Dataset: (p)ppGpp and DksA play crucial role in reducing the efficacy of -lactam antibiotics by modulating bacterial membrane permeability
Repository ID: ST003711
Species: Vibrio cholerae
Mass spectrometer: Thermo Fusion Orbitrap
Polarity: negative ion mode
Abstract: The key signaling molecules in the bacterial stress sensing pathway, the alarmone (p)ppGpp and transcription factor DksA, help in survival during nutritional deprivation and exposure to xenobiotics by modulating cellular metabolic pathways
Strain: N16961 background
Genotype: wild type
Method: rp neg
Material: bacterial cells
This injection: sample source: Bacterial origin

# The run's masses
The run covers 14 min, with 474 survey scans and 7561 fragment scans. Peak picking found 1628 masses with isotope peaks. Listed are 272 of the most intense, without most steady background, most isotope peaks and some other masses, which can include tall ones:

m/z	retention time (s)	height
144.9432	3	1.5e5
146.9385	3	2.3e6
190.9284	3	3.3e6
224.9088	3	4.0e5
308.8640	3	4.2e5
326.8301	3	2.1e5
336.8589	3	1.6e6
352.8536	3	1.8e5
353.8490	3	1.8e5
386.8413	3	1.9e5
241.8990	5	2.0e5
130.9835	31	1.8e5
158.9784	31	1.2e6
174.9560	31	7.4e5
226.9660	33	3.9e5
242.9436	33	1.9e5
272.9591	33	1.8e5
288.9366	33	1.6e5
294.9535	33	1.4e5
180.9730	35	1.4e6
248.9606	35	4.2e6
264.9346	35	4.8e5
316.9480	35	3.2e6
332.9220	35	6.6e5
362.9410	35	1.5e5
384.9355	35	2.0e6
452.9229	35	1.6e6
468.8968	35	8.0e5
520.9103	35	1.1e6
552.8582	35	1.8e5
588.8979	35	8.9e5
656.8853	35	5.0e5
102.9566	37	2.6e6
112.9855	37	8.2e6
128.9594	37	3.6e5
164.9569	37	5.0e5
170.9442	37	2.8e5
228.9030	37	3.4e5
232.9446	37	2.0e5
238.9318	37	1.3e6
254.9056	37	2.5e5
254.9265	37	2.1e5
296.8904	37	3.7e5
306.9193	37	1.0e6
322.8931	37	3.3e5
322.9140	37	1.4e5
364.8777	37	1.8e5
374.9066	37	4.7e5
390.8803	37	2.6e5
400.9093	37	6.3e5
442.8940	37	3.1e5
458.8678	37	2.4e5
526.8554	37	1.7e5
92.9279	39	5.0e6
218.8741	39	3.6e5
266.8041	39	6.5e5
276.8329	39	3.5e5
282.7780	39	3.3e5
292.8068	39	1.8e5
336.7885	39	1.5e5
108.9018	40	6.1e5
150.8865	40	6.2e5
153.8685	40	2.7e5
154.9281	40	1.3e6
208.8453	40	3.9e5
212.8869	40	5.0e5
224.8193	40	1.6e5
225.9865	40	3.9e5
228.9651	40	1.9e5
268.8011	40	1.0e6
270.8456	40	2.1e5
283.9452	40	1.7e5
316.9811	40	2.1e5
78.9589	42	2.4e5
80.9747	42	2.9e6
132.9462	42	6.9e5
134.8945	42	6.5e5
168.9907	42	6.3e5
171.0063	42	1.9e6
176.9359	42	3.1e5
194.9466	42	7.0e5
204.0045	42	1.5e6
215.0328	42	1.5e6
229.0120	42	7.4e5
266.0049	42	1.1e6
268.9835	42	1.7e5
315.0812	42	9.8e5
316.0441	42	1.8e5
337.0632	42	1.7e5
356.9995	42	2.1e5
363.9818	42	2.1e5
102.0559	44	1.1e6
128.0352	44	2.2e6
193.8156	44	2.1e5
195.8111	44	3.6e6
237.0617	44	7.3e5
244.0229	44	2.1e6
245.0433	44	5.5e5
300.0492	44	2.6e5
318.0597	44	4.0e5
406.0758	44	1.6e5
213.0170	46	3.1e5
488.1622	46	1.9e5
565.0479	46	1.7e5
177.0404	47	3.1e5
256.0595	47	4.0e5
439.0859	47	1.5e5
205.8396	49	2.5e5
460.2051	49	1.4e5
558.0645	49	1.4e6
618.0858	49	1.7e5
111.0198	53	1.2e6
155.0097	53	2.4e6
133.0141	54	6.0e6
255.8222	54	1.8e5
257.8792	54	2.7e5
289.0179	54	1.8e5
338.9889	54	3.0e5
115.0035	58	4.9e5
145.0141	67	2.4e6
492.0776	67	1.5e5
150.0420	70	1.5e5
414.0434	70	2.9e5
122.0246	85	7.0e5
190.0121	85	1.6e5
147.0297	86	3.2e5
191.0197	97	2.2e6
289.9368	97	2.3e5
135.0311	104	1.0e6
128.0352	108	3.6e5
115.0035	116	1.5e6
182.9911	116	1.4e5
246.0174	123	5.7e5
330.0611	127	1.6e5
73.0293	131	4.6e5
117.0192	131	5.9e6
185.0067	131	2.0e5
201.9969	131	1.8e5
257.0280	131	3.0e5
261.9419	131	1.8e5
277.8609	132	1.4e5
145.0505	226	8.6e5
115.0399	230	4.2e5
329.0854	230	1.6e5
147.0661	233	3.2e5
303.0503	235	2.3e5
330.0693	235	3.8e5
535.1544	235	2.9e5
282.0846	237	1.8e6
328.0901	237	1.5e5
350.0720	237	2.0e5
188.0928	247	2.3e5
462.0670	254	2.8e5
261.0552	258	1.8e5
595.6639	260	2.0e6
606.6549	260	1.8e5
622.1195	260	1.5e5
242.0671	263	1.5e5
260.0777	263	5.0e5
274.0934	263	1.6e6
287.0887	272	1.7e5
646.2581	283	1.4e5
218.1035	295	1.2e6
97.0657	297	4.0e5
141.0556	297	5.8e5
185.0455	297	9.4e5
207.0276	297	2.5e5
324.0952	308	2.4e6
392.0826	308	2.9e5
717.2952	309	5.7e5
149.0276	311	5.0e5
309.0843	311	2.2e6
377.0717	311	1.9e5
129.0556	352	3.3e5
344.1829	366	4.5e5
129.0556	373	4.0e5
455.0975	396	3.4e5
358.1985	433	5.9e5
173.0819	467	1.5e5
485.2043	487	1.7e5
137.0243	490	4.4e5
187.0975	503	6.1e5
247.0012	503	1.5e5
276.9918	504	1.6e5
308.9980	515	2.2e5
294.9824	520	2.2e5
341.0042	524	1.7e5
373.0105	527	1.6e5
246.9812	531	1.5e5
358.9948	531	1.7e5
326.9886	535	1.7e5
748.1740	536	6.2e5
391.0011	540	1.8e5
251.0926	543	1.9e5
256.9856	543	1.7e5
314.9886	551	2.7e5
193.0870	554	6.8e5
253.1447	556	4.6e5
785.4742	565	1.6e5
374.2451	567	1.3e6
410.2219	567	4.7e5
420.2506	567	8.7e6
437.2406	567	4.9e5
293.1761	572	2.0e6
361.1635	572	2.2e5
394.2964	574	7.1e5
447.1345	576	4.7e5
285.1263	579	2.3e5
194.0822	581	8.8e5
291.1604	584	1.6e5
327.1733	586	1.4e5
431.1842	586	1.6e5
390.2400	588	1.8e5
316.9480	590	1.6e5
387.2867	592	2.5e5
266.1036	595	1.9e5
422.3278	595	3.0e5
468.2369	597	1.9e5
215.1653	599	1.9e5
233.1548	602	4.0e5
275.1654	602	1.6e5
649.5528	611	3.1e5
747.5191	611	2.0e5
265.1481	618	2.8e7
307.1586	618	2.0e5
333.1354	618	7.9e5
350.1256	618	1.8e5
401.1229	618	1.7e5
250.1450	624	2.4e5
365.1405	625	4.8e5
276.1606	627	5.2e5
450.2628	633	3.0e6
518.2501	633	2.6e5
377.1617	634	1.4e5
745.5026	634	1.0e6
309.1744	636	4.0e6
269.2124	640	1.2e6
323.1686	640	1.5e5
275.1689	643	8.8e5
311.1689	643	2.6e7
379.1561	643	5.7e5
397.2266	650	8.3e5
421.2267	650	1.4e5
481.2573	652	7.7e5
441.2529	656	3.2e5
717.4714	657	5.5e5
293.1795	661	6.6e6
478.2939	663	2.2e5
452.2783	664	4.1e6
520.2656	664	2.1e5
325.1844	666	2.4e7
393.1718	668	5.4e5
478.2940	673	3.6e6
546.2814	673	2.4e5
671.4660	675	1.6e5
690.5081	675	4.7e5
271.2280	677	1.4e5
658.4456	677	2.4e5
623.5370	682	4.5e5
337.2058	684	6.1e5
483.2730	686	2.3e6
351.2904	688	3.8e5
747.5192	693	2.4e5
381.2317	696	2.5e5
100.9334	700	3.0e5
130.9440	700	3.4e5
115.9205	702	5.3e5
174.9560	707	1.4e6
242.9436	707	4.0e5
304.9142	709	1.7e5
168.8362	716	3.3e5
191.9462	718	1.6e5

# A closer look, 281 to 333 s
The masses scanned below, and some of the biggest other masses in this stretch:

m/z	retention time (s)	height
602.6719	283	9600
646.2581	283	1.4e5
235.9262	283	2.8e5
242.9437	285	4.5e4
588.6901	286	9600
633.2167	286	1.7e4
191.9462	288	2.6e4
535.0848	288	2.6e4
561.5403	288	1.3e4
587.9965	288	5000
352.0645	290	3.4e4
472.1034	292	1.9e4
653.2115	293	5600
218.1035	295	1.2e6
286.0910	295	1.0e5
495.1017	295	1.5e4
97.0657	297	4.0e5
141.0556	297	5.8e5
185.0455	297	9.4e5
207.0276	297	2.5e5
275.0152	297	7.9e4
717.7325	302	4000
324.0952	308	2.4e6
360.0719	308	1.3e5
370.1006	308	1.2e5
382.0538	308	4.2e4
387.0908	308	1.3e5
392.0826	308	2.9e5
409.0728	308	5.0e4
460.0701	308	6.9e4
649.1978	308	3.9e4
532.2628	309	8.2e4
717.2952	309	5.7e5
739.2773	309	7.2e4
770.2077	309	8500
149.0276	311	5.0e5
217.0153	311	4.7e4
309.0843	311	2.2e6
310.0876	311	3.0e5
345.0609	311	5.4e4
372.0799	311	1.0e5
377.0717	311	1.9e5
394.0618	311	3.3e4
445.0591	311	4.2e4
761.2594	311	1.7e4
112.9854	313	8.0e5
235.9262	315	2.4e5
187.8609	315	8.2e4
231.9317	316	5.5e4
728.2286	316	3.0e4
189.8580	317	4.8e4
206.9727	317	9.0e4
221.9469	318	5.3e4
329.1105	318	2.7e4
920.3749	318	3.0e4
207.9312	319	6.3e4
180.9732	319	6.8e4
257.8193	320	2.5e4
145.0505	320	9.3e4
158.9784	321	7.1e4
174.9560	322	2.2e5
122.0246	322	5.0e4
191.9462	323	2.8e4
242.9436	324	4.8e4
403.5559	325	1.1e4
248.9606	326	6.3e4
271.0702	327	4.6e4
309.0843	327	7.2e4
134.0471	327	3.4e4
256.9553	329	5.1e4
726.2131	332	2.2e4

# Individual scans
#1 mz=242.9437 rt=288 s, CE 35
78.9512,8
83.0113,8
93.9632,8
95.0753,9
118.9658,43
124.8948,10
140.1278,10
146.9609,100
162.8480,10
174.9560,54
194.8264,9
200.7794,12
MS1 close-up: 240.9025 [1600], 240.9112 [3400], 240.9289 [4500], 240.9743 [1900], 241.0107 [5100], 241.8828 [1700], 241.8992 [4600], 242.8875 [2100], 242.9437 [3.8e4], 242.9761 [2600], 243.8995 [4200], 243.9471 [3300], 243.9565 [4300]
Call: Likely inorganic or metal-containing ion. A better scan would help confirm this.

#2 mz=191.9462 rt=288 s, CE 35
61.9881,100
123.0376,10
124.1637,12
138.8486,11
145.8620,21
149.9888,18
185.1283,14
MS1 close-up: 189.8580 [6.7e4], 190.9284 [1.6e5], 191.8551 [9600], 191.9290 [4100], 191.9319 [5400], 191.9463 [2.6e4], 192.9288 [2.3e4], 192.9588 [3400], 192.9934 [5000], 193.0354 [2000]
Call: Likely inorganic or metal-containing ion. A better scan would help confirm this.

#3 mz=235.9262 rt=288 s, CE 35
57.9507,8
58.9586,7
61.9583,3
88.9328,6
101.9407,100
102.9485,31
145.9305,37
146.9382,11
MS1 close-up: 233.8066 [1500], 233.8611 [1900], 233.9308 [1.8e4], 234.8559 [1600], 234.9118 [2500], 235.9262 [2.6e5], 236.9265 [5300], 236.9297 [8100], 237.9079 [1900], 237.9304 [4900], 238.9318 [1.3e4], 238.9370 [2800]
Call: Likely inorganic or metal-containing ion.

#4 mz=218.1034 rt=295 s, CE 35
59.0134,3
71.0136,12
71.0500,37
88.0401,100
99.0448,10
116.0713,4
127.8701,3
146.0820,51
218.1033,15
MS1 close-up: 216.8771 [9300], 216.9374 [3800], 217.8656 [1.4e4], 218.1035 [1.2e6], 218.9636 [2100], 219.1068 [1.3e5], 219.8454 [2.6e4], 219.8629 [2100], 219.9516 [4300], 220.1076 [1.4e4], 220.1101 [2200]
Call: Level 2: pantothenic acid | C9H17NO5 | [M-H]- | CC(C)(CO)C(O)C(=O)NCCC(=O)O.
Peak formulas, by exact mass: 59.0134: C2H3O2- acetate or sugar cross-ring ion; 71.0136: C3H3O2-; 71.0500: C4H7O- (piece *C(C)(C)CO); 88.0401: C3H6NO2-; 99.0448: C5H7O2-; 116.0713: C5H10NO2-; 146.0820: C6H12NO3- (piece *NC(=O)C(O)C(C)(C)CO); 218.1033: C9H16NO5- (precursor)

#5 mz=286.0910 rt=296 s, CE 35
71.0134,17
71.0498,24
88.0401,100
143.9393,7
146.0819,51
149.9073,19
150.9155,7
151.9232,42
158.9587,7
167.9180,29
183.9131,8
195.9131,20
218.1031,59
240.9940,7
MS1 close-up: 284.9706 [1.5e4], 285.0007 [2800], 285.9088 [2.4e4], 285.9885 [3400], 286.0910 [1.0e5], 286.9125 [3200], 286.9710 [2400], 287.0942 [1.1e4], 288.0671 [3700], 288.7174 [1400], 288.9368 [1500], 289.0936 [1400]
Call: Comes out with scan 4, and together they fit one molecule, C9H17NO5, as [M-H]- there and [M-H+HCOONa]- here. [M-H+HCOONa]- of C9H17NO5: pantothenic acid, CC(C)(CO)C(O)C(=O)NCCC(=O)O. Another ion of the same compound would help confirm this.
Peak formulas, by exact mass: 71.0134: C3H3O2-; 71.0498: C4H7O- (piece *C(C)(C)CO); 88.0401: C3H6NO2-; 146.0819: C6H12NO3- (piece *NC(=O)C(O)C(C)(C)CO); 218.1031: C9H16NO5- (CHNaO2 lost)

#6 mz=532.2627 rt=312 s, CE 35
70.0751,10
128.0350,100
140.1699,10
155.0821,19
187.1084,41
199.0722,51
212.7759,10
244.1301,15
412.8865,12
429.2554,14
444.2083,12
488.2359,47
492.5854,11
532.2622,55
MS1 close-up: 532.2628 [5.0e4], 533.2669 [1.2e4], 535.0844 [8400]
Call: C22H38N5O10-; most likely C22H39N5O10 as [M-H]-. No structure assigned.
Peak formulas, by exact mass: 128.0350: C5H6NO3-; 155.0821: C7H11N2O2-; 187.1084: C8H15N2O3-; 199.0722: C8H11N2O4-; 244.1301: C10H18N3O4-; 444.2083: C18H30N5O8- (C4H8O2 lost); 488.2359: C20H34N5O9- (C2H4O lost); 532.2622: C22H38N5O10- (precursor)

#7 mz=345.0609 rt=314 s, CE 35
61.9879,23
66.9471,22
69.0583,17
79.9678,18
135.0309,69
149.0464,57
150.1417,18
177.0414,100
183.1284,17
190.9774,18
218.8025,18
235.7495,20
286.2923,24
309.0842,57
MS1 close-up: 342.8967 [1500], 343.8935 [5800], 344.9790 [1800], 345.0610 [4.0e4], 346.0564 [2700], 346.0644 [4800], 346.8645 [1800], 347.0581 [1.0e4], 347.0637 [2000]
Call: Best ion formula, uncertain: C12H14ClN4O6-.
Peak formulas, by exact mass: 135.0309: C5H3N4O-; 149.0464: C6H5N4O-; 177.0414: C7H5N4O2-; 309.0842: C12H13N4O6- (HCl lost)

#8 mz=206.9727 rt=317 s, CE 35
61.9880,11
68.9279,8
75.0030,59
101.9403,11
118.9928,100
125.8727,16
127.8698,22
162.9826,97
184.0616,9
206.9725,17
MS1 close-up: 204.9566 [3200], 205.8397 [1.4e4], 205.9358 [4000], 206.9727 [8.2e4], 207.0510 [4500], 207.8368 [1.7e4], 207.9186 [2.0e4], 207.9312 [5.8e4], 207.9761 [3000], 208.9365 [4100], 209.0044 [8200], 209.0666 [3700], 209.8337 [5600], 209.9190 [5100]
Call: Likely inorganic or metal-containing ion.

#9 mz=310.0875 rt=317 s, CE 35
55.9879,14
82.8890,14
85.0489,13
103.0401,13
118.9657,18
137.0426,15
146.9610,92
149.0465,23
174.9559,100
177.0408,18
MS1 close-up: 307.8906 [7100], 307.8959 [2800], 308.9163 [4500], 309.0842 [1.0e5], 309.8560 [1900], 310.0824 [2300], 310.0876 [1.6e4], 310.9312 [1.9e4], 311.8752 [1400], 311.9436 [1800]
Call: Ion formula C12H13N4O6-; adduct and structure open. The selected precursor is its M+1 isotope peak.

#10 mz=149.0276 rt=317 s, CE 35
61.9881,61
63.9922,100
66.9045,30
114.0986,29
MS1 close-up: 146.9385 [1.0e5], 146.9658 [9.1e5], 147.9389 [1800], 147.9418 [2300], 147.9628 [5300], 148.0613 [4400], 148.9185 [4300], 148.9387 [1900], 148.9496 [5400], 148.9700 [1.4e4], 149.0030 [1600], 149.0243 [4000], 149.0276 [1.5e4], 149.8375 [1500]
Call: Best ion formula, uncertain: C5H9O3S-. A better scan would help confirm this. Much of the strong signal is not assigned to this ion. The spectrum may be mixed.

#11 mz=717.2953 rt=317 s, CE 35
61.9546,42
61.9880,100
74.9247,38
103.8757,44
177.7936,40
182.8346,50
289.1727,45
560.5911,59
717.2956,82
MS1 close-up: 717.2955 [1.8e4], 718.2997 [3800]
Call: Ion formula C29H45N6O15-; adduct and structure open. A better scan would help confirm this. Much of the strong signal is not assigned to this ion.

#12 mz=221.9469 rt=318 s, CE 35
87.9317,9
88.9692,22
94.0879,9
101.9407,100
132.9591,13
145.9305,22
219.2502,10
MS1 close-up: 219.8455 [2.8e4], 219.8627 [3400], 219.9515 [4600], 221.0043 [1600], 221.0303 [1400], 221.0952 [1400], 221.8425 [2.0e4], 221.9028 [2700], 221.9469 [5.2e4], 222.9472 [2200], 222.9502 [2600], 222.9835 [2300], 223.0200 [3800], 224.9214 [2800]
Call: Likely inorganic or metal-containing ion.

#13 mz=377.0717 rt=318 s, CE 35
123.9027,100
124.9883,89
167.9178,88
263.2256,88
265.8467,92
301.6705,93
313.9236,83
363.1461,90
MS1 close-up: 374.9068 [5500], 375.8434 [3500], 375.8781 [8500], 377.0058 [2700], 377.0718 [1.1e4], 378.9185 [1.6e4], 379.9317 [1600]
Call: Elutes with scan 7, and together they fit one molecule, C12H14N4O6, as [M+Cl]- there and [M-H+HCOONa]- here. So this ion is probably C13H14N4NaO8-.

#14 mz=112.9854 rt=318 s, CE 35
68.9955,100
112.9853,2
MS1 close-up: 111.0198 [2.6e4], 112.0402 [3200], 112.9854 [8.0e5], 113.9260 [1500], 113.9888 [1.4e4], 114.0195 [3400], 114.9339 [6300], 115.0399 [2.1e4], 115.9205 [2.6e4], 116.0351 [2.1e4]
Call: Tentatively Trifluoroacetic acid, O=C(O)C(F)(F)F (C2HF3O2, [M-H]-).
Chance of each structure for C2HF3O2 [M-H]-: Trifluoroacetic acid, O=C(O)C(F)(F)F: 0.60; not listed: 0.40
Peak formulas, by exact mass: 68.9955: CF3- (CO2 lost); 112.9853: C2F3O2- (precursor)

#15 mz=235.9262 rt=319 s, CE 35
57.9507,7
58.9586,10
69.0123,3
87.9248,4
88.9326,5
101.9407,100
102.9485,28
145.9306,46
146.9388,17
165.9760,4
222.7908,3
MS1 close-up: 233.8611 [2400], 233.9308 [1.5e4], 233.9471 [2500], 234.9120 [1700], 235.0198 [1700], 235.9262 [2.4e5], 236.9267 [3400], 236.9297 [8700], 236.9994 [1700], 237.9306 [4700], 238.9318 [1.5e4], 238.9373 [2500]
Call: Likely inorganic or metal-containing ion.

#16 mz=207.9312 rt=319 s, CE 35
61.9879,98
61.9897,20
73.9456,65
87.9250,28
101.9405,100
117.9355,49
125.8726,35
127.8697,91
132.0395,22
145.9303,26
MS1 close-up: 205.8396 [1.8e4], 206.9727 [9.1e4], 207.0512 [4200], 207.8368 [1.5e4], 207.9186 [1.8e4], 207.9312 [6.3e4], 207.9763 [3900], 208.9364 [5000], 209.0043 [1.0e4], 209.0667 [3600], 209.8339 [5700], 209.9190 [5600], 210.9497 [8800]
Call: Likely inorganic or metal-containing ion.

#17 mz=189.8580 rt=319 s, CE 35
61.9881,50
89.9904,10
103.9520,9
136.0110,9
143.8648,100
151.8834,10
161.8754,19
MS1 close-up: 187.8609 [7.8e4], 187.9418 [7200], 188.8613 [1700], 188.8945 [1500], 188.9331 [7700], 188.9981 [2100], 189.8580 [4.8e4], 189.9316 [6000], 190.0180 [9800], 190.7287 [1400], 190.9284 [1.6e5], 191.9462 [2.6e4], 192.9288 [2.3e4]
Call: Likely inorganic or metal-containing ion. A better scan would help confirm this.

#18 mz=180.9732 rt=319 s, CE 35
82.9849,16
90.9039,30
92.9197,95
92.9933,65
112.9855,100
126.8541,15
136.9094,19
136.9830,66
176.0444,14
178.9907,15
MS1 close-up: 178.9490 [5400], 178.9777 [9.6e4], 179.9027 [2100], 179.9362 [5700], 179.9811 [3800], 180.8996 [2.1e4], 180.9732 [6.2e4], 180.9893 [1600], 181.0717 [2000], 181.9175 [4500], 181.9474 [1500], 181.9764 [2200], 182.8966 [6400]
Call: Likely inorganic or metal-containing ion.

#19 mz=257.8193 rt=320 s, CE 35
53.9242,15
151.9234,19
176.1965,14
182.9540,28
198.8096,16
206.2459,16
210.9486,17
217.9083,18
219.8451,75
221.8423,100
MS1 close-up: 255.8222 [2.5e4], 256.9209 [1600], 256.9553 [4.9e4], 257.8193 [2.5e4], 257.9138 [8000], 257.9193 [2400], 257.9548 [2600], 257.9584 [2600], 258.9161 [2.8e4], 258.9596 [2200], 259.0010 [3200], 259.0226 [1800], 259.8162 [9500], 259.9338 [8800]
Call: Likely inorganic or metal-containing ion.

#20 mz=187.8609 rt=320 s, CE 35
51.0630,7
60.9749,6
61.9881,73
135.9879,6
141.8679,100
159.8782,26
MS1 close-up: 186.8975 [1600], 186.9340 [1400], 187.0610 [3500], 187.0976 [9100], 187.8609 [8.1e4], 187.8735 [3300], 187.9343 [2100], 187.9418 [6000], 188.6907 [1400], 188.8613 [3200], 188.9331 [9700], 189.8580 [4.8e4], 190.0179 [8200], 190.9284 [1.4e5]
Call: Likely inorganic or metal-containing ion. A better scan would help confirm this.

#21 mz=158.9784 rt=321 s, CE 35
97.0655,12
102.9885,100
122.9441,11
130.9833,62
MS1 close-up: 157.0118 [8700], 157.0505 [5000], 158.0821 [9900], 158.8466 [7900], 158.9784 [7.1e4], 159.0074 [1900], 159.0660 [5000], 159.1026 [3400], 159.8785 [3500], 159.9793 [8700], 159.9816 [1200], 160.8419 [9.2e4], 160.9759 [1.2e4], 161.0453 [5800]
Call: Probably not a sample metabolite as such: magnesium adduct ion, MgC3H3O6-. A better scan would help confirm this.

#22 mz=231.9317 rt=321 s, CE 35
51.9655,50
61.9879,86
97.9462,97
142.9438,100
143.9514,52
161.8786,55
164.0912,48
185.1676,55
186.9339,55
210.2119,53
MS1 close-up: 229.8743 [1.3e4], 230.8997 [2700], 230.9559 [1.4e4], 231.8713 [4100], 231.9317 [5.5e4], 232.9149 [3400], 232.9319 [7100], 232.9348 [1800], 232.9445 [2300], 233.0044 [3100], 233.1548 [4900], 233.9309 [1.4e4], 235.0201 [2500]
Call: Likely inorganic or metal-containing ion.

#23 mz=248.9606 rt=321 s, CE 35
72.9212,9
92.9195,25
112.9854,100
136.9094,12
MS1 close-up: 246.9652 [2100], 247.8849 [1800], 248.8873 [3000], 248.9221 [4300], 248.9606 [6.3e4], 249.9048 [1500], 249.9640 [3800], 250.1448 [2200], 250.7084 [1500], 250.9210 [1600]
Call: Likely inorganic or metal-containing ion. A better scan would help confirm this.

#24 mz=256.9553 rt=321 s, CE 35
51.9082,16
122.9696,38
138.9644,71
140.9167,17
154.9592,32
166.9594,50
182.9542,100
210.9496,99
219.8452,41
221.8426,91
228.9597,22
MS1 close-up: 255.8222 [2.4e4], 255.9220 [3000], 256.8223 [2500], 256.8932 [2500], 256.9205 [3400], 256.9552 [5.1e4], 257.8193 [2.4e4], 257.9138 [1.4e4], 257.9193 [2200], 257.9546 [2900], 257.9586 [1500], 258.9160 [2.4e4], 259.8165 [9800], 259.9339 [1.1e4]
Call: Likely inorganic or metal-containing ion.

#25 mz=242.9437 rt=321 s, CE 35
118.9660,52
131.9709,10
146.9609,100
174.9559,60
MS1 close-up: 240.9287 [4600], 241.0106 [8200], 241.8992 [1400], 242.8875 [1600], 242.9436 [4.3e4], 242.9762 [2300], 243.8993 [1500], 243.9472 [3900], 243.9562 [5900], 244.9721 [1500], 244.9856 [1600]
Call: Likely inorganic or metal-containing ion. A better scan would help confirm this.

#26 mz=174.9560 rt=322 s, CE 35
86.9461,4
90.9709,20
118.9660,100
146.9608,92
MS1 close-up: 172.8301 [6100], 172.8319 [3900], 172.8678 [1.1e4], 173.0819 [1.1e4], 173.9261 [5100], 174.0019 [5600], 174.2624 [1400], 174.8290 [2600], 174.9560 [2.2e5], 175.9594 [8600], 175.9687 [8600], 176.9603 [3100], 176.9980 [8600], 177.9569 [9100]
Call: Probably not a sample metabolite as such: calcium adduct ion, CaC3H3O6-.

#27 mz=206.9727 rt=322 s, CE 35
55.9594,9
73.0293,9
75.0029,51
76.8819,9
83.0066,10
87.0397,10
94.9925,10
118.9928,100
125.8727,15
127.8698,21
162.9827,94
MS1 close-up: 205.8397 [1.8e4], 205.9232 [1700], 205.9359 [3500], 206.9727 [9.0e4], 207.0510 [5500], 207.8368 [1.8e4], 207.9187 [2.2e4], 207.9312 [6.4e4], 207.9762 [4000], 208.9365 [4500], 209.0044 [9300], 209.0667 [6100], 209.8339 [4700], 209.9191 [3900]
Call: Likely inorganic or metal-containing ion. A better scan would help confirm this.

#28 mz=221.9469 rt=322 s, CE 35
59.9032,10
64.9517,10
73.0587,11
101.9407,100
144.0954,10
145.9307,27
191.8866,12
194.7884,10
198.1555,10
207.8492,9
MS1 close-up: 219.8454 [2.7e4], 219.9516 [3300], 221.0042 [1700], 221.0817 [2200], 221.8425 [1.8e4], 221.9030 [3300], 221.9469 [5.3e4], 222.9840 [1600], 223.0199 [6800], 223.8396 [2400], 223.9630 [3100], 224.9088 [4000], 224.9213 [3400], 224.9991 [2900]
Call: Likely inorganic or metal-containing ion.

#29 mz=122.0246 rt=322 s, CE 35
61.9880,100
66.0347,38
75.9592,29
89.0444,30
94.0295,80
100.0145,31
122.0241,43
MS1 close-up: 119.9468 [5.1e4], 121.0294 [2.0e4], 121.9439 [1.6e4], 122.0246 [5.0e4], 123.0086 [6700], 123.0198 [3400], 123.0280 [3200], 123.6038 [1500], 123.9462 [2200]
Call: Best ion formula, uncertain: C6H4NO2-. A better scan would help confirm this. Much of the strong signal is not assigned to this ion.

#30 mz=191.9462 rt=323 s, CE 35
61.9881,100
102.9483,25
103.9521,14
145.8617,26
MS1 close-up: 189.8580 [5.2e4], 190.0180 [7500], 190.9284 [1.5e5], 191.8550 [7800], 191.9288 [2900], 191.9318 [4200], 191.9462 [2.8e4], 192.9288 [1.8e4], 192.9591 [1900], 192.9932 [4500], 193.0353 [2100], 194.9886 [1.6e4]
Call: Likely inorganic or metal-containing ion.

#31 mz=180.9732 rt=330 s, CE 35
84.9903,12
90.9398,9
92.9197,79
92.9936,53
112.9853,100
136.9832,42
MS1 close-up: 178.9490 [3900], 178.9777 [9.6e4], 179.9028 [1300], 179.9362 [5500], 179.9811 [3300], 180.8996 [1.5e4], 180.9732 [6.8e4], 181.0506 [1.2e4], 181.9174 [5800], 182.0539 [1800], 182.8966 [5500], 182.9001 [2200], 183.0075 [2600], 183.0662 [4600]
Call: Likely inorganic or metal-containing ion.

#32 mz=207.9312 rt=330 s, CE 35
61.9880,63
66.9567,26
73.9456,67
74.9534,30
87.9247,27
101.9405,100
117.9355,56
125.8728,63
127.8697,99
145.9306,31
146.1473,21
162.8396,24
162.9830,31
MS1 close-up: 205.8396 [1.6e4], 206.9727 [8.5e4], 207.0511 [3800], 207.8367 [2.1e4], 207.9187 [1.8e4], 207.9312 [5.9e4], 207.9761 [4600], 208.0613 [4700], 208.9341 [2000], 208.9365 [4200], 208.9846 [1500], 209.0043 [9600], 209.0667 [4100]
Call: Likely inorganic or metal-containing ion.

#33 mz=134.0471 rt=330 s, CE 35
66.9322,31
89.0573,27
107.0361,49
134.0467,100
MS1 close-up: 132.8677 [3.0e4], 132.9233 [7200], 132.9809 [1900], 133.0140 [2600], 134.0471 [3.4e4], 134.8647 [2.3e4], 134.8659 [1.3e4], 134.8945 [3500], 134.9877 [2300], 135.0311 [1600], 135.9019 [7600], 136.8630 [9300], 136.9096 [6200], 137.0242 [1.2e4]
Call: C5H4N5-; most likely C5H5N5 as [M-H]-. No structure assigned.

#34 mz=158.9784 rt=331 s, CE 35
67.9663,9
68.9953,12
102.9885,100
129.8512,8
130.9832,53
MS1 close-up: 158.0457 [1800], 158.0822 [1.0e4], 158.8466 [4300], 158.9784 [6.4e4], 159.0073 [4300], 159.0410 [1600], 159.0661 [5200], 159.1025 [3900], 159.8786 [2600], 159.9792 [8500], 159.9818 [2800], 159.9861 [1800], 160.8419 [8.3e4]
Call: Probably not a sample metabolite as such: magnesium adduct ion, MgC3H3O6-. A better scan would help confirm this.

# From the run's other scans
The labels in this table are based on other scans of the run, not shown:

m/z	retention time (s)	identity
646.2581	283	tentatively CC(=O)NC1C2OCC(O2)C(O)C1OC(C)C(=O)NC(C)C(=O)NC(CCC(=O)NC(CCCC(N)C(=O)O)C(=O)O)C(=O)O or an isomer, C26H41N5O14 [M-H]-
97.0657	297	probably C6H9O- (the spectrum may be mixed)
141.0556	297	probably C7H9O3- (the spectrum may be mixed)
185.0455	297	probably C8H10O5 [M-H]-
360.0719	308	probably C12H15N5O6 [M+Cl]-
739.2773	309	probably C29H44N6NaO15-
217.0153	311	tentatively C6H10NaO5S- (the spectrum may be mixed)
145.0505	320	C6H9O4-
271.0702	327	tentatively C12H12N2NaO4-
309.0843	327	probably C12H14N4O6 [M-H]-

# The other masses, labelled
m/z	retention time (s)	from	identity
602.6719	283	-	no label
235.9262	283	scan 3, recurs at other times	probably an inorganic or metal-containing ion (perhaps background, or a peak's tail)
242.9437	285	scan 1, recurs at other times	probably an inorganic or metal-containing ion (perhaps background, or a peak's tail)
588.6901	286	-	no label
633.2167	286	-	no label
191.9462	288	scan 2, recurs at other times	probably an inorganic or metal-containing ion (perhaps background, or a peak's tail)
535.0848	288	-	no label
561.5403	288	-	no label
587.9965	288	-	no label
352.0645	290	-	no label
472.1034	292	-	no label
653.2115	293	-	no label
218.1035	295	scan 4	putatively pantothenic acid, C9H17NO5 [M-H]-
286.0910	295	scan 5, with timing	probably [M-H+HCOONa]- of the molecule that gives 218.1035 (putatively pantothenic acid)
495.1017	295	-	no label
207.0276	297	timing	probably [M+Na-2H]- of the molecule that gives 185.0455 (C8H10O5)
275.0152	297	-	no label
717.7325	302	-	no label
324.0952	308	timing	probably [M-H]- of the molecule that gives 360.0719 (C12H15N5O6)
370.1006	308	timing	probably [M+HCOO]- of the molecule that gives 360.0719 (C12H15N5O6)
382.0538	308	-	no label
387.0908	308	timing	probably [M+NO3]- of the molecule that gives 360.0719 (C12H15N5O6)
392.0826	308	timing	probably [M-H+HCOONa]- of the molecule that gives 360.0719 (C12H15N5O6)
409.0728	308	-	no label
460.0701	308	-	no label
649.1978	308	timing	probably [2M-H]- of the molecule that gives 360.0719 (C12H15N5O6)
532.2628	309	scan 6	probably C22H39N5O10 [M-H]-
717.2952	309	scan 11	probably C29H45N6O15- (the spectrum may be mixed)
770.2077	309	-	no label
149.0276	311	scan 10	tentatively C5H9O3S- (the spectrum may be mixed)
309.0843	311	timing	probably [M-H]- of the molecule that gives 345.0609 (tentatively C12H14N4O6)
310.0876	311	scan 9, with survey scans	probably an isotope peak of 309.0843
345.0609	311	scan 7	tentatively C12H14ClN4O6-, which with 309.0843, 372.0799 and 377.0717 fits [M+Cl]- of C12H14N4O6
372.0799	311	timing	probably [M+NO3]- of the molecule that gives 345.0609 (tentatively C12H14N4O6)
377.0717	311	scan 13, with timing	probably [M-H+HCOONa]- of the molecule that gives 345.0609 (tentatively C12H14N4O6)
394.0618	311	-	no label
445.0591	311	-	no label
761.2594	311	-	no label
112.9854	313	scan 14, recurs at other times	tentatively Trifluoroacetic acid, C2HF3O2 [M-H]-, usually a lab contaminant (perhaps background, or a peak's tail)
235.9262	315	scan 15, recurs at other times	probably an inorganic or metal-containing ion (perhaps background, or a peak's tail)
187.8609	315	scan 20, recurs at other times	probably an inorganic or metal-containing ion (perhaps background, or a peak's tail)
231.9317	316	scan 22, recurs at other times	probably an inorganic or metal-containing ion (perhaps background, or a peak's tail)
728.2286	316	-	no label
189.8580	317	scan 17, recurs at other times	probably an inorganic or metal-containing ion (perhaps background, or a peak's tail)
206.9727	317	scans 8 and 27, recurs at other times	probably an inorganic or metal-containing ion (perhaps background, or a peak's tail)
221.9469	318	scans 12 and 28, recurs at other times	probably an inorganic or metal-containing ion (perhaps background, or a peak's tail)
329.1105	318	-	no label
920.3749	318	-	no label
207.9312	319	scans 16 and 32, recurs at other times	probably an inorganic or metal-containing ion (perhaps background, or a peak's tail)
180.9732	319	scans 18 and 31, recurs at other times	probably an inorganic or metal-containing ion (perhaps background, or a peak's tail)
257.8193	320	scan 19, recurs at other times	probably an inorganic or metal-containing ion (perhaps background, or a peak's tail)
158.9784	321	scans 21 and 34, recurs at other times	probably a magnesium adduct ion (perhaps background, or a peak's tail)
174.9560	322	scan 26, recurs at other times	probably a calcium adduct ion (perhaps background, or a peak's tail)
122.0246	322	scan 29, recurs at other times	tentatively C6H4NO2- (the spectrum may be mixed) (perhaps background, or a peak's tail)
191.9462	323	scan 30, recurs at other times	probably an inorganic or metal-containing ion (perhaps background, or a peak's tail)
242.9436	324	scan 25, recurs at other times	probably an inorganic or metal-containing ion (perhaps background, or a peak's tail)
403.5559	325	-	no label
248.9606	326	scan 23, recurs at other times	probably an inorganic or metal-containing ion (perhaps background, or a peak's tail)
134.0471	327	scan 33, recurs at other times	probably C5H5N5 [M-H]- (perhaps background, or a peak's tail)
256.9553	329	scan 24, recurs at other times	probably an inorganic or metal-containing ion (perhaps background, or a peak's tail)
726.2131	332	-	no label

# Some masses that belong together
- At 295 s, 2 masses probably come from one molecule, putatively pantothenic acid (C9H17NO5): 218.1035 [M-H]- and 286.0910 [M-H+HCOONa]-.
- At 297 s, 2 masses probably come from one molecule, C8H10O5: 185.0455 [M-H]- and 207.0276 [M+Na-2H]-.
- At 308 s, 6 masses probably come from one molecule, C12H15N5O6: 360.0719 [M+Cl]-, 324.0952 [M-H]-, 370.1006 [M+HCOO]-, 387.0908 [M+NO3]-, 392.0826 [M-H+HCOONa]- and 649.1978 [2M-H]-.
- At 311 s, 4 masses probably come from one molecule, C12H14N4O6: 345.0609 [M+Cl]-, 309.0843 [M-H]-, 372.0799 [M+NO3]- and 377.0717 [M-H+HCOONa]-.